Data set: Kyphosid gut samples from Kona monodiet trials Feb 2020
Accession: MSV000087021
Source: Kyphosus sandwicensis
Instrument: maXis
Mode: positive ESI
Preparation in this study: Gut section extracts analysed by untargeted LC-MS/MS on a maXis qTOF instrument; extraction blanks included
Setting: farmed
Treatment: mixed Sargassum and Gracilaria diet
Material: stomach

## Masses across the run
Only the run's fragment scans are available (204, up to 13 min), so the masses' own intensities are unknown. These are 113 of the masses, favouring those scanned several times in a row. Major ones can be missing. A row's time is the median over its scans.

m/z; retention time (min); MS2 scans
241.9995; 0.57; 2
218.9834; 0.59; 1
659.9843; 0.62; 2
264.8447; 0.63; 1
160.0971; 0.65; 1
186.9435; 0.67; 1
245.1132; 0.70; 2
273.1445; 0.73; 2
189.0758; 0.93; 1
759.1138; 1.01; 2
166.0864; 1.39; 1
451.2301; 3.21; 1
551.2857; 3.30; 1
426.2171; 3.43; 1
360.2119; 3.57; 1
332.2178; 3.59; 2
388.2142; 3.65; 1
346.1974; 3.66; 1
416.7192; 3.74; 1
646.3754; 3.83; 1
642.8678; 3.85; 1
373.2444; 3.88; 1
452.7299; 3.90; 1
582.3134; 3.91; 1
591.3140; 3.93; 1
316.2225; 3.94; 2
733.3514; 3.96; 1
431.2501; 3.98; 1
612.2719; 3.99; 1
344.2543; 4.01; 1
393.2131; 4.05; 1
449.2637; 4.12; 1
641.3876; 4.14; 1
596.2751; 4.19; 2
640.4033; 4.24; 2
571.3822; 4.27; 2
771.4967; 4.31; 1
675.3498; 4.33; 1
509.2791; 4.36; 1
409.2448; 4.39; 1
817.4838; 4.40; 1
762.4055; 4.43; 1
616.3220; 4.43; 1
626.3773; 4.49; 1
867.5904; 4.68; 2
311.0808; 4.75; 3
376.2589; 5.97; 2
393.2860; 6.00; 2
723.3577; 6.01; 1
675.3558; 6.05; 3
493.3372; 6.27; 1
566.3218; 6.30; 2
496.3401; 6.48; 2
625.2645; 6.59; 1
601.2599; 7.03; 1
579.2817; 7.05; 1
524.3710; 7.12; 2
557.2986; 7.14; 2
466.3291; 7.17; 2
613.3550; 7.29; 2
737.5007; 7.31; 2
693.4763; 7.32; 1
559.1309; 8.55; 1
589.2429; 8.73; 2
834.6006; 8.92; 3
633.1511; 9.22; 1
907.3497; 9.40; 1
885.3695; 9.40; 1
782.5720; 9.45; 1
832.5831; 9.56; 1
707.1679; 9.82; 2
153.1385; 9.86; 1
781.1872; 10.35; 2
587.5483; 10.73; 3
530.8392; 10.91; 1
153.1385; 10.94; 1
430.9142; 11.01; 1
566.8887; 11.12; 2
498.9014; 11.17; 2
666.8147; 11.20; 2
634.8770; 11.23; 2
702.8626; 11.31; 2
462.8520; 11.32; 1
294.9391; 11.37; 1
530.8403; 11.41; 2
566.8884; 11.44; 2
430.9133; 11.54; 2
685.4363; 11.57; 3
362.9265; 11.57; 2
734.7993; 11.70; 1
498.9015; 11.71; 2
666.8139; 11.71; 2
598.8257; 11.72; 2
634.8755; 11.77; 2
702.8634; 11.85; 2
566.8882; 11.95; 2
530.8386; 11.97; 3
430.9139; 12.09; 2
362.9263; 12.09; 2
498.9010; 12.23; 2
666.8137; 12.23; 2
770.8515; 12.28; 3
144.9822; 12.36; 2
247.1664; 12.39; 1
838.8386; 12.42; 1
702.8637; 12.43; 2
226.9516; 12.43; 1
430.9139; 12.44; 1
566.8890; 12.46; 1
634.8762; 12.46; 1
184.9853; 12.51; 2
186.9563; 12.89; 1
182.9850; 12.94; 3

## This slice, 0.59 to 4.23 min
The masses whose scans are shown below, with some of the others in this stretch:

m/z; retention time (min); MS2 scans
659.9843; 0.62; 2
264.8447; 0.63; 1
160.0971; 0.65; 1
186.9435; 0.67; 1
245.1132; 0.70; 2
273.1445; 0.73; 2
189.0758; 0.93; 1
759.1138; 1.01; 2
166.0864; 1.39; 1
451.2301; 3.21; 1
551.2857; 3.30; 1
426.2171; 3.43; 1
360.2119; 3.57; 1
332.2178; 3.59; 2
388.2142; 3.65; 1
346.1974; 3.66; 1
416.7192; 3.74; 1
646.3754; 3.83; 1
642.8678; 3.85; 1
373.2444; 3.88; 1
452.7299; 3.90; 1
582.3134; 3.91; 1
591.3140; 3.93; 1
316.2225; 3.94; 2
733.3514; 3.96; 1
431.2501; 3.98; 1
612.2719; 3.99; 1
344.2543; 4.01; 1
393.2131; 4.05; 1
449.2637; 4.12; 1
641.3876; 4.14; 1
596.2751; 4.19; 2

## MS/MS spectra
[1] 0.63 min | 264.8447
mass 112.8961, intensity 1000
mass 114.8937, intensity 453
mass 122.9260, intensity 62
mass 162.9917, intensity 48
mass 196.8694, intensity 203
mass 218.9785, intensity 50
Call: Reads as inorganic or metal-containing ion.

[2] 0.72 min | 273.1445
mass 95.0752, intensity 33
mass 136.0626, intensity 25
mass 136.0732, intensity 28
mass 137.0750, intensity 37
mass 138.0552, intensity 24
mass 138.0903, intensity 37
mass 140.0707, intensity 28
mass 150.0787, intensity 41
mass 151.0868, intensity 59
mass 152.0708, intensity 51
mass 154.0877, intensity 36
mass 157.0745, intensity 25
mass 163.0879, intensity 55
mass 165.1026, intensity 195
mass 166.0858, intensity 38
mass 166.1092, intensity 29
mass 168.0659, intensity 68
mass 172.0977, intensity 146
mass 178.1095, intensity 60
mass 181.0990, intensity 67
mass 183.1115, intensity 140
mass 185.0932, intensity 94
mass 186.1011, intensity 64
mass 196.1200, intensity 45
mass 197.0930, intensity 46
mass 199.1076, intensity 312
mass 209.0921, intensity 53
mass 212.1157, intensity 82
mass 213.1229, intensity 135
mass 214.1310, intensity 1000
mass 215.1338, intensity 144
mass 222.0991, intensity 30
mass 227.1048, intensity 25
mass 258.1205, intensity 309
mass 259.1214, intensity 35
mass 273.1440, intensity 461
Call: Tentatively CCNC1=C(OC)C(=NCC(=O)O)CC(O)(CO)C1 (C12H20N2O5, [M+H]+).
Candidates for C12H20N2O5 [M+H]+, with the chance of each:
  0.55 CCNC1=C(OC)C(=NCC(=O)O)CC(O)(CO)C1
  0.45 not listed
Fragment ions:
  273.1440 C12H21N2O5+ (precursor)
  258.1205 C11H18N2O5+•
  213.1229 C10H17N2O3+ (C2H4O2 lost)
  209.0921 C10H13N2O3+
  199.1076 C9H15N2O3+ (C3H6O2 lost)
  197.0930 C9H13N2O3+ (C3H8O2 lost)
  172.0977 C8H14NO3+
  168.0659 C8H10NO3+
  165.1026 C9H13N2O+
  152.0708 C8H10NO2+
  151.0868 C8H11N2O+

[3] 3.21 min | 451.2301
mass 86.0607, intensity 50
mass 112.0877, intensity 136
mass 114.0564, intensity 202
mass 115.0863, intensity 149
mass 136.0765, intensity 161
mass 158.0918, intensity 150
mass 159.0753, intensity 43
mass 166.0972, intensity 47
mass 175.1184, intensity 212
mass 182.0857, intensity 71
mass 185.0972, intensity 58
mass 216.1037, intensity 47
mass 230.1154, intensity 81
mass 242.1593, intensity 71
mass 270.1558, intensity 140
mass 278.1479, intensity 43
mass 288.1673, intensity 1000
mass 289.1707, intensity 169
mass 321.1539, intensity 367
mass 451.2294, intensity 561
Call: Likely formula C20H30N6O6 ([M+H]+, ion C20H31N6O6+).
Fragment ions:
  451.2294 C20H31N6O6+ (precursor)
  288.1673 C11H22N5O4+
  270.1558 C11H20N5O3+
  185.0972 C13H13O+
  175.1184 C6H15N4O2+
  166.0972 C8H12N3O+
  158.0918 C6H12N3O2+
  136.0765 C8H10NO+
  115.0863 C5H11N2O+
  112.0877 C5H10N3+
  86.0607 C4H8NO+

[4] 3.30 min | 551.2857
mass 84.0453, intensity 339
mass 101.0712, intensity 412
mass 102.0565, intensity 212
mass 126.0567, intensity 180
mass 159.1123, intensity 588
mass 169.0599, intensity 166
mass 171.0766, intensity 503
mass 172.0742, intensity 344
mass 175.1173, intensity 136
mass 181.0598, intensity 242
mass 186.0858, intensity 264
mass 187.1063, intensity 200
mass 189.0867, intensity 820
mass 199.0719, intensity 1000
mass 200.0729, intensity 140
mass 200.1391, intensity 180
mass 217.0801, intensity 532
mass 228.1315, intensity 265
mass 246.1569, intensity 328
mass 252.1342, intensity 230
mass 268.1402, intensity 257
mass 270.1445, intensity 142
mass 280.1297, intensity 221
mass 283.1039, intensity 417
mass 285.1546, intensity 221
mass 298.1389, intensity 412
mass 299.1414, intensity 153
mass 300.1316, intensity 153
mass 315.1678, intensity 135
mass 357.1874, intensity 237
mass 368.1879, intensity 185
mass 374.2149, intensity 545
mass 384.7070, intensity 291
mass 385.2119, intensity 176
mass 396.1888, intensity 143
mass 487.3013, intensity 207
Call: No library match. No confident formula. Low-mass fragments fit 169.0599 C7H9N2O3+, 101.0712 C4H9N2O+, 84.0453 C4H6NO+.

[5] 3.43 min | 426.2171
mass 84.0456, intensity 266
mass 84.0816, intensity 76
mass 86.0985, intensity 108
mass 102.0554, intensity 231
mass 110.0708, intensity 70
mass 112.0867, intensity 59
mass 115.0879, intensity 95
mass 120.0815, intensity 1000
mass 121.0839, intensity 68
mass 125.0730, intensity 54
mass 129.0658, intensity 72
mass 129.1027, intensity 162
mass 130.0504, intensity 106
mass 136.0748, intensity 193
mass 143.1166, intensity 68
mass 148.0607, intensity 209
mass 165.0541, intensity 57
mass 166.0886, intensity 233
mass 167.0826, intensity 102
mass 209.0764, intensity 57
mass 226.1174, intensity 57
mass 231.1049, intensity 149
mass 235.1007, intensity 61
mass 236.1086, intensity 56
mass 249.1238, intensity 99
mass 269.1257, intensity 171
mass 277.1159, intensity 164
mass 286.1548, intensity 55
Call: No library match. No confident formula. Low-mass fragments fit 130.0504 C5H8NO3+, 129.1027 C6H13N2O+, 129.0658 C5H9N2O2+, 120.0815 C8H10N+, 112.0867 C5H10N3+, 110.0708 C5H8N3+, 102.0554 C4H8NO2+, 84.0816 C5H10N+.

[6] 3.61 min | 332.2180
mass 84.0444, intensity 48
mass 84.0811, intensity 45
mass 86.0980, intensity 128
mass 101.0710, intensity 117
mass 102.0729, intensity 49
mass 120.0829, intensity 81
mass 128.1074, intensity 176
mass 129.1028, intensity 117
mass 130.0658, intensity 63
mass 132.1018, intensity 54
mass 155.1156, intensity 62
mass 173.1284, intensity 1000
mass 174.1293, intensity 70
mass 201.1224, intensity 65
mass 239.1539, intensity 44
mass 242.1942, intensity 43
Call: Likely formula C15H29N3O5 ([M+H]+, ion C15H30N3O5+). Class: Carboxylic acids and derivatives.
Fragment ions:
  201.1224 C9H17N2O3+
  173.1284 C8H17N2O2+
  132.1018 C6H14NO2+
  130.0658 C9H8N+
  129.1028 C6H13N2O+
  128.1074 C7H14NO+
  101.0710 C4H9N2O+
  84.0811 C5H10N+
  84.0444 C4H6NO+

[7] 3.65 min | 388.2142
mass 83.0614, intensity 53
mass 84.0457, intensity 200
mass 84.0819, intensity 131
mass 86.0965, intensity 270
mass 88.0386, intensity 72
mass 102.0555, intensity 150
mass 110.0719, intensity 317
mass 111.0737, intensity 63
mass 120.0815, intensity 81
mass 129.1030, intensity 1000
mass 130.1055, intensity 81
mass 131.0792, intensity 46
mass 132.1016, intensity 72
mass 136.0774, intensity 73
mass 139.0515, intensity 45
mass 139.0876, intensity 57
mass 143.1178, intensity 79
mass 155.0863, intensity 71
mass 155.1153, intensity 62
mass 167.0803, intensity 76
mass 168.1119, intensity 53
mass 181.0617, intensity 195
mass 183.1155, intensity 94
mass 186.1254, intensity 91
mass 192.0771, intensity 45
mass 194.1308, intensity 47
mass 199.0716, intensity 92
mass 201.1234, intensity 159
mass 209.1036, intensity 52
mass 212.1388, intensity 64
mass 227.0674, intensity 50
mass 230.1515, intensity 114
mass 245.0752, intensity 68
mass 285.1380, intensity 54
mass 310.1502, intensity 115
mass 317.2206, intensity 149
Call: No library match. No confident formula. Low-mass fragments fit 155.0863 C12H11+, 129.1030 C6H13N2O+, 120.0815 C8H10N+, 102.0555 C4H8NO2+, 88.0386 C3H6NO2+, 86.0965 C5H12N+.

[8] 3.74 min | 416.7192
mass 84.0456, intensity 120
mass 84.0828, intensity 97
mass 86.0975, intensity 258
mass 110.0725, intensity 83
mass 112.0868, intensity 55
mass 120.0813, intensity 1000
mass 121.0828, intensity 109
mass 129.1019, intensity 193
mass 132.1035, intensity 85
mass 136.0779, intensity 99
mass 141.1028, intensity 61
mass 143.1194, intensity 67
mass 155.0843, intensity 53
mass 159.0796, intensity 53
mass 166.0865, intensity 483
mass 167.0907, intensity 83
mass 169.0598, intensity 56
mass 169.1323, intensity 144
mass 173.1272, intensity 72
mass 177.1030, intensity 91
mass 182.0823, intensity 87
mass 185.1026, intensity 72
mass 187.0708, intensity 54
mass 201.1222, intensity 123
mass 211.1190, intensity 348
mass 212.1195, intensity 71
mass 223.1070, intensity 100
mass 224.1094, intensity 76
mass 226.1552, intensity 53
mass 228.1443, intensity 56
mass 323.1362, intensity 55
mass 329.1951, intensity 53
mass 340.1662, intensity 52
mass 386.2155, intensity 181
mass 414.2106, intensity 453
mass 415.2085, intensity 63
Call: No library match. No confident formula. Low-mass fragments fit 141.1028 C7H13N2O+, 120.0813 C8H10N+, 112.0868 C5H10N3+.

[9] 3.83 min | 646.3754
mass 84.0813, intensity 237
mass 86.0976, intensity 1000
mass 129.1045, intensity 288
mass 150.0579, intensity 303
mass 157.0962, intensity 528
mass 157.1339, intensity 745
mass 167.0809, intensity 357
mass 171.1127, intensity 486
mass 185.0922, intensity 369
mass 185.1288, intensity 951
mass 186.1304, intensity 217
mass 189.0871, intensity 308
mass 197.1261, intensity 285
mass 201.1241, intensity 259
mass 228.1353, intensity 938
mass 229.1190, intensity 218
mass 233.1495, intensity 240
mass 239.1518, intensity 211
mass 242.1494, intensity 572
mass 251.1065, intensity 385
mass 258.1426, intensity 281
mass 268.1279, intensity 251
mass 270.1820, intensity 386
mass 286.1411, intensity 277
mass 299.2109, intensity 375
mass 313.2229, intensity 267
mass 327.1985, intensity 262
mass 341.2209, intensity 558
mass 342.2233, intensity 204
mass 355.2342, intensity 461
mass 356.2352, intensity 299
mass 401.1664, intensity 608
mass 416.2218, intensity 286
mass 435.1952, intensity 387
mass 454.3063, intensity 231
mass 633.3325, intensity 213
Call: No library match. No confident formula. Low-mass fragments fit 157.1339 C8H17N2O+, 84.0813 C5H10N+.

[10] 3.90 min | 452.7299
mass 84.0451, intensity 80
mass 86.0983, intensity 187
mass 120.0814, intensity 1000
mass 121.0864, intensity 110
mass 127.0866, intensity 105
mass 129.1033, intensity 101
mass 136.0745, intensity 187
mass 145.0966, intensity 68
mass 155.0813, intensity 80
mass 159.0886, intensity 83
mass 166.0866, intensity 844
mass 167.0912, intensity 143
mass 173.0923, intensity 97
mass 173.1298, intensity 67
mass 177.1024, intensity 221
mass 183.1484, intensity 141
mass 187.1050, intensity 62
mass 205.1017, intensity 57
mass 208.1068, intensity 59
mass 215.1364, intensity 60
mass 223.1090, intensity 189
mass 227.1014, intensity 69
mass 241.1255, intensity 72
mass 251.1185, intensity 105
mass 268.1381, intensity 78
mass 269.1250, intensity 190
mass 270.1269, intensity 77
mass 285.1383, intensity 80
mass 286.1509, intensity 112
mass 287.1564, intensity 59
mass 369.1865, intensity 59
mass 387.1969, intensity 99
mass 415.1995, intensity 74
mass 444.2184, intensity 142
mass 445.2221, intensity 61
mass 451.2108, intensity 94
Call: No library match. No confident formula. Low-mass fragments fit 145.0966 C6H13N2O2+, 120.0814 C8H10N+, 84.0451 C4H6NO+.

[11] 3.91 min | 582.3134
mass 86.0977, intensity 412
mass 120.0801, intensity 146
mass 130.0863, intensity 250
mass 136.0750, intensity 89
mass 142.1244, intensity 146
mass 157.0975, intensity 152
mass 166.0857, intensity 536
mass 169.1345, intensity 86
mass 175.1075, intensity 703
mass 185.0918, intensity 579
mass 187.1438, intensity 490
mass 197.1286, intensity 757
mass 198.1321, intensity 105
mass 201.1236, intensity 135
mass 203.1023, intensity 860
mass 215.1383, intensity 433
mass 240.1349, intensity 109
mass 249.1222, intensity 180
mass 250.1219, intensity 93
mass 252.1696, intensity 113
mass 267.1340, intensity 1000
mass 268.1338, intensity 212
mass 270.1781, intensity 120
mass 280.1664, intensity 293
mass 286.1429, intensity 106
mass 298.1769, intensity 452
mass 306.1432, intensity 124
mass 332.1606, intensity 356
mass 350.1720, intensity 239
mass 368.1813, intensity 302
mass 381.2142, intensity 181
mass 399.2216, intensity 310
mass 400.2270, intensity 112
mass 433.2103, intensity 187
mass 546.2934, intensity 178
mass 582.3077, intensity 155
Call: Likely formula C27H43N5O9 ([M+H]+, ion C27H44N5O9+).
Candidates for C27H43N5O9 [M+H]+, with the chance of each:
  0.08 CC(C)CC(N)C(=O)NC(C(=O)NC(C(=O)NC(C(=O)NC(Cc1ccccc1)C(=O)O)C(C)O)C(C)O)C(C)O (in silico)
  0.05 CC(C)CC(NC(=O)C(N)C(C)O)C(=O)NC(C(=O)NC(C(=O)NC(Cc1ccccc1)C(=O)O)C(C)O)C(C)O (in silico)
  0.87 not listed
Fragment ions:
  582.3077 C27H44N5O9+ (precursor)
  546.2934 C27H40N5O7+ (2 H2O lost)
  368.1813 C17H26N3O6+
  350.1720 C17H24N3O5+
  332.1606 C17H22N3O4+
  306.1432 C15H20N3O4+
  298.1769 C14H24N3O4+
  286.1429 C17H20NO3+
  280.1664 C14H22N3O3+
  270.1781 C8H24N5O5+
  268.1338 C17H18NO2+
  267.1340 C13H19N2O4+
  252.1696 C13H22N3O2+
  250.1219 C17H16NO+
  240.1349 C11H18N3O3+
  215.1383 C10H19N2O3+
  203.1023 C8H15N2O4+
  201.1236 C9H17N2O3+
  197.1286 C10H17N2O2+
  187.1438 C9H19N2O2+
  185.0918 C8H13N2O3+
  175.1075 C7H15N2O3+
  169.1345 C9H17N2O+
  166.0857 C9H12NO2+
  157.0975 C7H13N2O2+
  136.0750 C8H10NO+
  130.0863 C6H12NO2+
  120.0801 C8H10N+

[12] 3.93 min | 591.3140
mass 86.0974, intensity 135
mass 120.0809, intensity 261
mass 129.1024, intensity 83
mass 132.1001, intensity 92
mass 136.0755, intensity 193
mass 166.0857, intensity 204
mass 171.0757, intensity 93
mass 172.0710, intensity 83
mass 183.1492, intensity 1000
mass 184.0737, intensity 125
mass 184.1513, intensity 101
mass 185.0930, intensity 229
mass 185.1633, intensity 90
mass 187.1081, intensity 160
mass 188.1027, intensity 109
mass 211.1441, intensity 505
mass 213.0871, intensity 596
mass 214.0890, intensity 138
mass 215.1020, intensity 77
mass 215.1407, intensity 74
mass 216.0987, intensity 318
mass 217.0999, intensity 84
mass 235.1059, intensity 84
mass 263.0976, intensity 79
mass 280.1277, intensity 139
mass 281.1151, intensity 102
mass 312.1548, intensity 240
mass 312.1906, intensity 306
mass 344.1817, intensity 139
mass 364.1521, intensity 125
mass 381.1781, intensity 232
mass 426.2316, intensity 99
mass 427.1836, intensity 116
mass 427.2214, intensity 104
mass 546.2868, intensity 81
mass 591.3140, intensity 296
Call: Likely formula C28H42N6O8 ([M+H]+, ion C28H43N6O8+). Class: Polypeptides.
Fragment ions:
  591.3140 C28H43N6O8+ (precursor)
  427.1836 C18H27N4O8+
  381.1781 C17H25N4O6+
  344.1817 C15H26N3O6+
  312.1548 C14H22N3O5+
  281.1151 C14H13N6O+
  263.0976 C8H15N4O6+
  216.0987 C8H14N3O4+
  215.1020 C9H15N2O4+
  213.0871 C9H13N2O4+
  211.1441 C11H19N2O2+
  188.1027 C7H14N3O3+
  187.1081 C8H15N2O3+
  185.0930 C8H13N2O3+
  183.1492 C10H19N2O+
  172.0710 C6H10N3O3+
  171.0757 C7H11N2O3+
  166.0857 C9H12NO2+
  136.0755 C8H10NO+
  129.1024 C6H13N2O+
  120.0809 C8H10N+
  86.0974 C5H12N+

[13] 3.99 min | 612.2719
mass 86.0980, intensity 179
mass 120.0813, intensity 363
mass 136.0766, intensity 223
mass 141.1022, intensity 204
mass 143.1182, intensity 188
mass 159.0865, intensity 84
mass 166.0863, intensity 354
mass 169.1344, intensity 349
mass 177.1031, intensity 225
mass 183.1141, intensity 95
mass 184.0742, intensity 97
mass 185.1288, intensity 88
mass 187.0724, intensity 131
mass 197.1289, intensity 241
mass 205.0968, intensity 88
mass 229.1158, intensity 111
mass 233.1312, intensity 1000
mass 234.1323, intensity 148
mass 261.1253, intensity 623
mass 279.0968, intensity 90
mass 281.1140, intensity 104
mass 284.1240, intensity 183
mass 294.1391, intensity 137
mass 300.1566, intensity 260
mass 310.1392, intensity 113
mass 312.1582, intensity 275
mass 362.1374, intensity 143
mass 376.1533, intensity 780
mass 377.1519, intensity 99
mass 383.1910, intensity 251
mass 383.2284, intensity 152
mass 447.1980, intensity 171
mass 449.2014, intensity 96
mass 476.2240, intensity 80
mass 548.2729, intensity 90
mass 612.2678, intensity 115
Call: Likely formula C27H41N5O9S ([M+H]+, ion C27H42N5O9S+). Class: Carboxylic acids and derivatives.
Fragment ions:
  612.2678 C27H42N5O9S+ (precursor)
  476.2240 C24H34N3O5S+
  377.1519 C19H25N2O4S+
  376.1533 C15H26N3O6S+
  362.1374 C14H24N3O6S+
  310.1392 C14H20N3O5+
  294.1391 C13H20N5OS+
  284.1240 C12H18N3O5+
  281.1140 C13H17N2O5+
  279.0968 C13H15N2O5+
  229.1158 C8H15N5O3+•
  205.0968 C11H13N2O2+
  197.1289 C10H17N2O2+
  187.0724 C7H11N2O4+
  185.1288 C9H17N2O2+
  177.1031 C10H13N2O+
  169.1344 C9H17N2O+
  166.0863 C9H12NO2+
  143.1182 C7H15N2O+
  141.1022 C7H13N2O+
  136.0766 C8H10NO+
  120.0813 C8H10N+

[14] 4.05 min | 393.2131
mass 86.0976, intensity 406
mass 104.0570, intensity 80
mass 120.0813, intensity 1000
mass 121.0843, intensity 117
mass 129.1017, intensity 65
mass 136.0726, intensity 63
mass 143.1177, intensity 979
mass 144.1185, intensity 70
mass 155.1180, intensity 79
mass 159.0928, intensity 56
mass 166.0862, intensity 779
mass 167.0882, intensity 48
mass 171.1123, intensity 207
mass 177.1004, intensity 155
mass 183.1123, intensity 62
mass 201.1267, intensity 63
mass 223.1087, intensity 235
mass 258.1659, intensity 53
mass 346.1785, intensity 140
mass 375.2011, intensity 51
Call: Likely formula C19H28N4O5 ([M+H]+, ion C19H29N4O5+). Class: Polypeptides.
Fragment ions:
  375.2011 C19H27N4O4+ (H2O lost)
  223.1087 C11H15N2O3+
  201.1267 C14H17O+
  183.1123 C9H15N2O2+
  171.1123 C8H15N2O2+
  166.0862 C9H12NO2+
  155.1180 C8H15N2O+
  143.1177 C7H15N2O+
  136.0726 C3H10N3O3+
  129.1017 C6H13N2O+
  120.0813 C8H10N+

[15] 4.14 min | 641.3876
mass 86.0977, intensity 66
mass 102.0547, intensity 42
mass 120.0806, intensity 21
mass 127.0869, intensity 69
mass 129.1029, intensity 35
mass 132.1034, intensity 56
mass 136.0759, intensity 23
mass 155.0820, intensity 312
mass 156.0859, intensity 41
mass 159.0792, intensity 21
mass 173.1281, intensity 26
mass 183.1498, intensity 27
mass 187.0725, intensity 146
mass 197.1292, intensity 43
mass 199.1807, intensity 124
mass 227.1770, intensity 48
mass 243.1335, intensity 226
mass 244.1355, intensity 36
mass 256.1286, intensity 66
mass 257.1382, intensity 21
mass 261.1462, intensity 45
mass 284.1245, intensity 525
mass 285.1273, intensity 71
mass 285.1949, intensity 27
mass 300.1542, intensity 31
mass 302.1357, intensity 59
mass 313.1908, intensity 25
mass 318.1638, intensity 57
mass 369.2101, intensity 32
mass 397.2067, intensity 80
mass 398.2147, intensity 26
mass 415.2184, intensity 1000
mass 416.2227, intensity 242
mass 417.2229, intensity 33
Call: Likely formula C30H52N6O9 ([M+H]+, ion C30H53N6O9+).
Fragment ions:
  415.2184 C18H31N4O7+
  397.2067 C18H29N4O6+
  318.1638 C8H24N5O8+
  302.1357 C12H20N3O6+
  284.1245 C12H18N3O5+
  261.1462 C12H17N6O+
  256.1286 C11H18N3O4+
  243.1335 C11H19N2O4+
  199.1807 C11H23N2O+
  197.1292 C10H17N2O2+
  187.0725 C8H7N6+
  155.0820 C7H11N2O2+
  127.0869 C6H11N2O+
  102.0547 C4H8NO2+

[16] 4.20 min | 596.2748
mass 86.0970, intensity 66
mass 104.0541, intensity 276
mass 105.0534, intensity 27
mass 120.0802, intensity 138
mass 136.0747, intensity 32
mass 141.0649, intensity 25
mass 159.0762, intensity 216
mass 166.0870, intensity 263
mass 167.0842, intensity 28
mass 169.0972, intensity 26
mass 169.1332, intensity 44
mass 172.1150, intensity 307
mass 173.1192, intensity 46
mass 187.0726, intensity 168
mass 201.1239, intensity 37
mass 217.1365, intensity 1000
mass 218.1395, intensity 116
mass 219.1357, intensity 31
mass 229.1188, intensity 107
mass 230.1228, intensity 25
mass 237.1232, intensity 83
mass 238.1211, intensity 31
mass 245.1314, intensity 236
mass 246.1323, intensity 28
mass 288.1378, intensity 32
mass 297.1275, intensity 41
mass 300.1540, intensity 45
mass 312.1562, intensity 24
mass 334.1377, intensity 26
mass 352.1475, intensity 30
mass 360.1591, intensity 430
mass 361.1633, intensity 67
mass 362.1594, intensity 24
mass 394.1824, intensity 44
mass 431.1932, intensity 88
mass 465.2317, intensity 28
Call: Likely formula C27H41N5O8S ([M+H]+, ion C27H42N5O8S+). Class: Carboxylic acids and derivatives.
Candidates for C27H41N5O8S [M+H]+, with the chance of each:
  0.19 CSCCC(N)C(=O)NC(CC(C)C)C(=O)NC(CC(=O)O)C(=O)NC(C)C(=O)NC(Cc1ccccc1)C(=O)O (in silico)
  0.81 not listed
Fragment ions:
  431.1932 C21H27N4O6+
  394.1824 C24H28NO2S+
  360.1591 C15H26N3O5S+
  237.1232 C12H17N2O3+
  229.1188 C10H17N2O4+
  217.1365 C10H21N2OS+
  172.1150 C9H18NS+
  169.1332 C9H17N2O+
  166.0870 C9H12NO2+
  159.0762 C6H11N2O3+
  120.0802 C8H10N+
  86.0970 C5H12N+

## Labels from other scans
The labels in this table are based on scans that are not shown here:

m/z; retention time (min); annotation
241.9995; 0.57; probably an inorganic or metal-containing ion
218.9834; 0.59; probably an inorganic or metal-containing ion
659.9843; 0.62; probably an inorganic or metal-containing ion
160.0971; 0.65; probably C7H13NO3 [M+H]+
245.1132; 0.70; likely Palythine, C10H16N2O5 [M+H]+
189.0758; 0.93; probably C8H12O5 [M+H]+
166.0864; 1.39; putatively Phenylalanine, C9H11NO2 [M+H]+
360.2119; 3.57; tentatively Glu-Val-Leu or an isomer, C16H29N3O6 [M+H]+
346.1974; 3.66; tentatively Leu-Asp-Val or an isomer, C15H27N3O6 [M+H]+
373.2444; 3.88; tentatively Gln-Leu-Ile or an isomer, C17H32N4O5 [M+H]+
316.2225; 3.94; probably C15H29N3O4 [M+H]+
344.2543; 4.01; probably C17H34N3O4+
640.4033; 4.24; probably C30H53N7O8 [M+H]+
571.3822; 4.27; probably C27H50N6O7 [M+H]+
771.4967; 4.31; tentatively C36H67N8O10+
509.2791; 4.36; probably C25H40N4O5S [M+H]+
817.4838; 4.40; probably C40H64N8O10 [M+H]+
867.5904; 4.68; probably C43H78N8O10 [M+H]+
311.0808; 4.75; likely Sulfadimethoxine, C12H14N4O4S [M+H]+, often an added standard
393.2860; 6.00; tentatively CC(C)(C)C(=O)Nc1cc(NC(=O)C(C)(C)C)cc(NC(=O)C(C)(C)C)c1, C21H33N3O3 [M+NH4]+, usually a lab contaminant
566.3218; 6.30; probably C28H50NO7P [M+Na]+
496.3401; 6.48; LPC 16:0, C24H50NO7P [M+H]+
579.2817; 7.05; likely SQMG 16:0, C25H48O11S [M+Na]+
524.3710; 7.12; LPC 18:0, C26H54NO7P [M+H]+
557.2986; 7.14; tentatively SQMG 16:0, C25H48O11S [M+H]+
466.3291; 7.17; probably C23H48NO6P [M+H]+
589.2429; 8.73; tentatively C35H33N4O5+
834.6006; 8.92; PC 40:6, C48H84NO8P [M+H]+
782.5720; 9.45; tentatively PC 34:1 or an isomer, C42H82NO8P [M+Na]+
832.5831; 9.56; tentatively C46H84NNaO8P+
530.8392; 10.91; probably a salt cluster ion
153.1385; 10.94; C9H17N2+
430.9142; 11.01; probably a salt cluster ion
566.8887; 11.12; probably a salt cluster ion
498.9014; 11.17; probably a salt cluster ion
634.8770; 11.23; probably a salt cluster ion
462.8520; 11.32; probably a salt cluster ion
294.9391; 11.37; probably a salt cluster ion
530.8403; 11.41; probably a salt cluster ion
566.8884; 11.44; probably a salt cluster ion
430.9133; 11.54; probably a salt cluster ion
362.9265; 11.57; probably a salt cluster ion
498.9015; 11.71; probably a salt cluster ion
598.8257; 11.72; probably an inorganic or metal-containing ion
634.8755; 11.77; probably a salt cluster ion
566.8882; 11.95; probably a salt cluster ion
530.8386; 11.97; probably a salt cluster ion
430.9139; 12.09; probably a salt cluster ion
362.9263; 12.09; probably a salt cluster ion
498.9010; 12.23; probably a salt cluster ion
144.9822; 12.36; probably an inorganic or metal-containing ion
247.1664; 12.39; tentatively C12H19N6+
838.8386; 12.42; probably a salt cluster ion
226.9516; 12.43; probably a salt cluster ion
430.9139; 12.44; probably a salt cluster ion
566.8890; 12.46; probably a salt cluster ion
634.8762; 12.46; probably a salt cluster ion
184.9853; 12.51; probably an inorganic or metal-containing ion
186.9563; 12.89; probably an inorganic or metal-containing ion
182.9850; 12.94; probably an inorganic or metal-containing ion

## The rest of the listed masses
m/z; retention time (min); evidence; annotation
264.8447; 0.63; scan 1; probably an inorganic or metal-containing ion
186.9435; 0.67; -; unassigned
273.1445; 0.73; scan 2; tentatively CCNC1=C(OC)C(=NCC(=O)O)CC(O)(CO)C1, C12H20N2O5 [M+H]+
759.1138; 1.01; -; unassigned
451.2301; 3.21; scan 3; probably C20H30N6O6 [M+H]+
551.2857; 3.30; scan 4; unassigned
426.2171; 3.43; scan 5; unassigned
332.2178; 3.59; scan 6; probably C15H29N3O5 [M+H]+
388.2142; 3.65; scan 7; unassigned
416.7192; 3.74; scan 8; unassigned
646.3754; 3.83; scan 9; unassigned
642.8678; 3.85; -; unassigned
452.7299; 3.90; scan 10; unassigned
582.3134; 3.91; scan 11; probably C27H43N5O9 [M+H]+
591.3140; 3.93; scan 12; probably C28H42N6O8 [M+H]+
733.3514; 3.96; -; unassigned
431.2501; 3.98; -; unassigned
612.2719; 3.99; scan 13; probably C27H41N5O9S [M+H]+
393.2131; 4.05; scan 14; probably C19H28N4O5 [M+H]+
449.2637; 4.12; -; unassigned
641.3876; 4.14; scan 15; probably C30H52N6O9 [M+H]+
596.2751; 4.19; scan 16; probably C27H41N5O8S [M+H]+
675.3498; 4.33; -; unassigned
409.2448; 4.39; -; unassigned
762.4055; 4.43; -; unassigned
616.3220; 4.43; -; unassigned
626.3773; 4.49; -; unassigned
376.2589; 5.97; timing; probably [M+H]+ of the molecule that gives 393.2860 (C21H33N3O3), usually a lab contaminant
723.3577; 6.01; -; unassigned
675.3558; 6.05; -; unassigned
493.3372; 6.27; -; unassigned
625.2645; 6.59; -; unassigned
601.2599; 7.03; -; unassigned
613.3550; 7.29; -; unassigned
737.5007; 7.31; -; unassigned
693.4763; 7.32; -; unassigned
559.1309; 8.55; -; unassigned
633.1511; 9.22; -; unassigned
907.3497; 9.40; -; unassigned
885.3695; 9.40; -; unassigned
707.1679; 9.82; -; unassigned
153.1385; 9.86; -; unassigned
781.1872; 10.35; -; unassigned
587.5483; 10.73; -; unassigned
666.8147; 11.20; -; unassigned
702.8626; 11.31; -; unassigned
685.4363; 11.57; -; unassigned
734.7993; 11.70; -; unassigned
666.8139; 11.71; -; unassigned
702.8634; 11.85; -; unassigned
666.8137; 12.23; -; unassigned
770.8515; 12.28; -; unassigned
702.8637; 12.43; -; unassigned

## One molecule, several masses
- At 6.00 min, 2 masses probably come from one molecule, tentatively CC(C)(C)C(=O)Nc1cc(NC(=O)C(C)(C)C)cc(NC(=O)C(C)(C)C)c1 (C21H33N3O3), usually a lab contaminant: 393.2860 [M+NH4]+ and 376.2589 [M+H]+.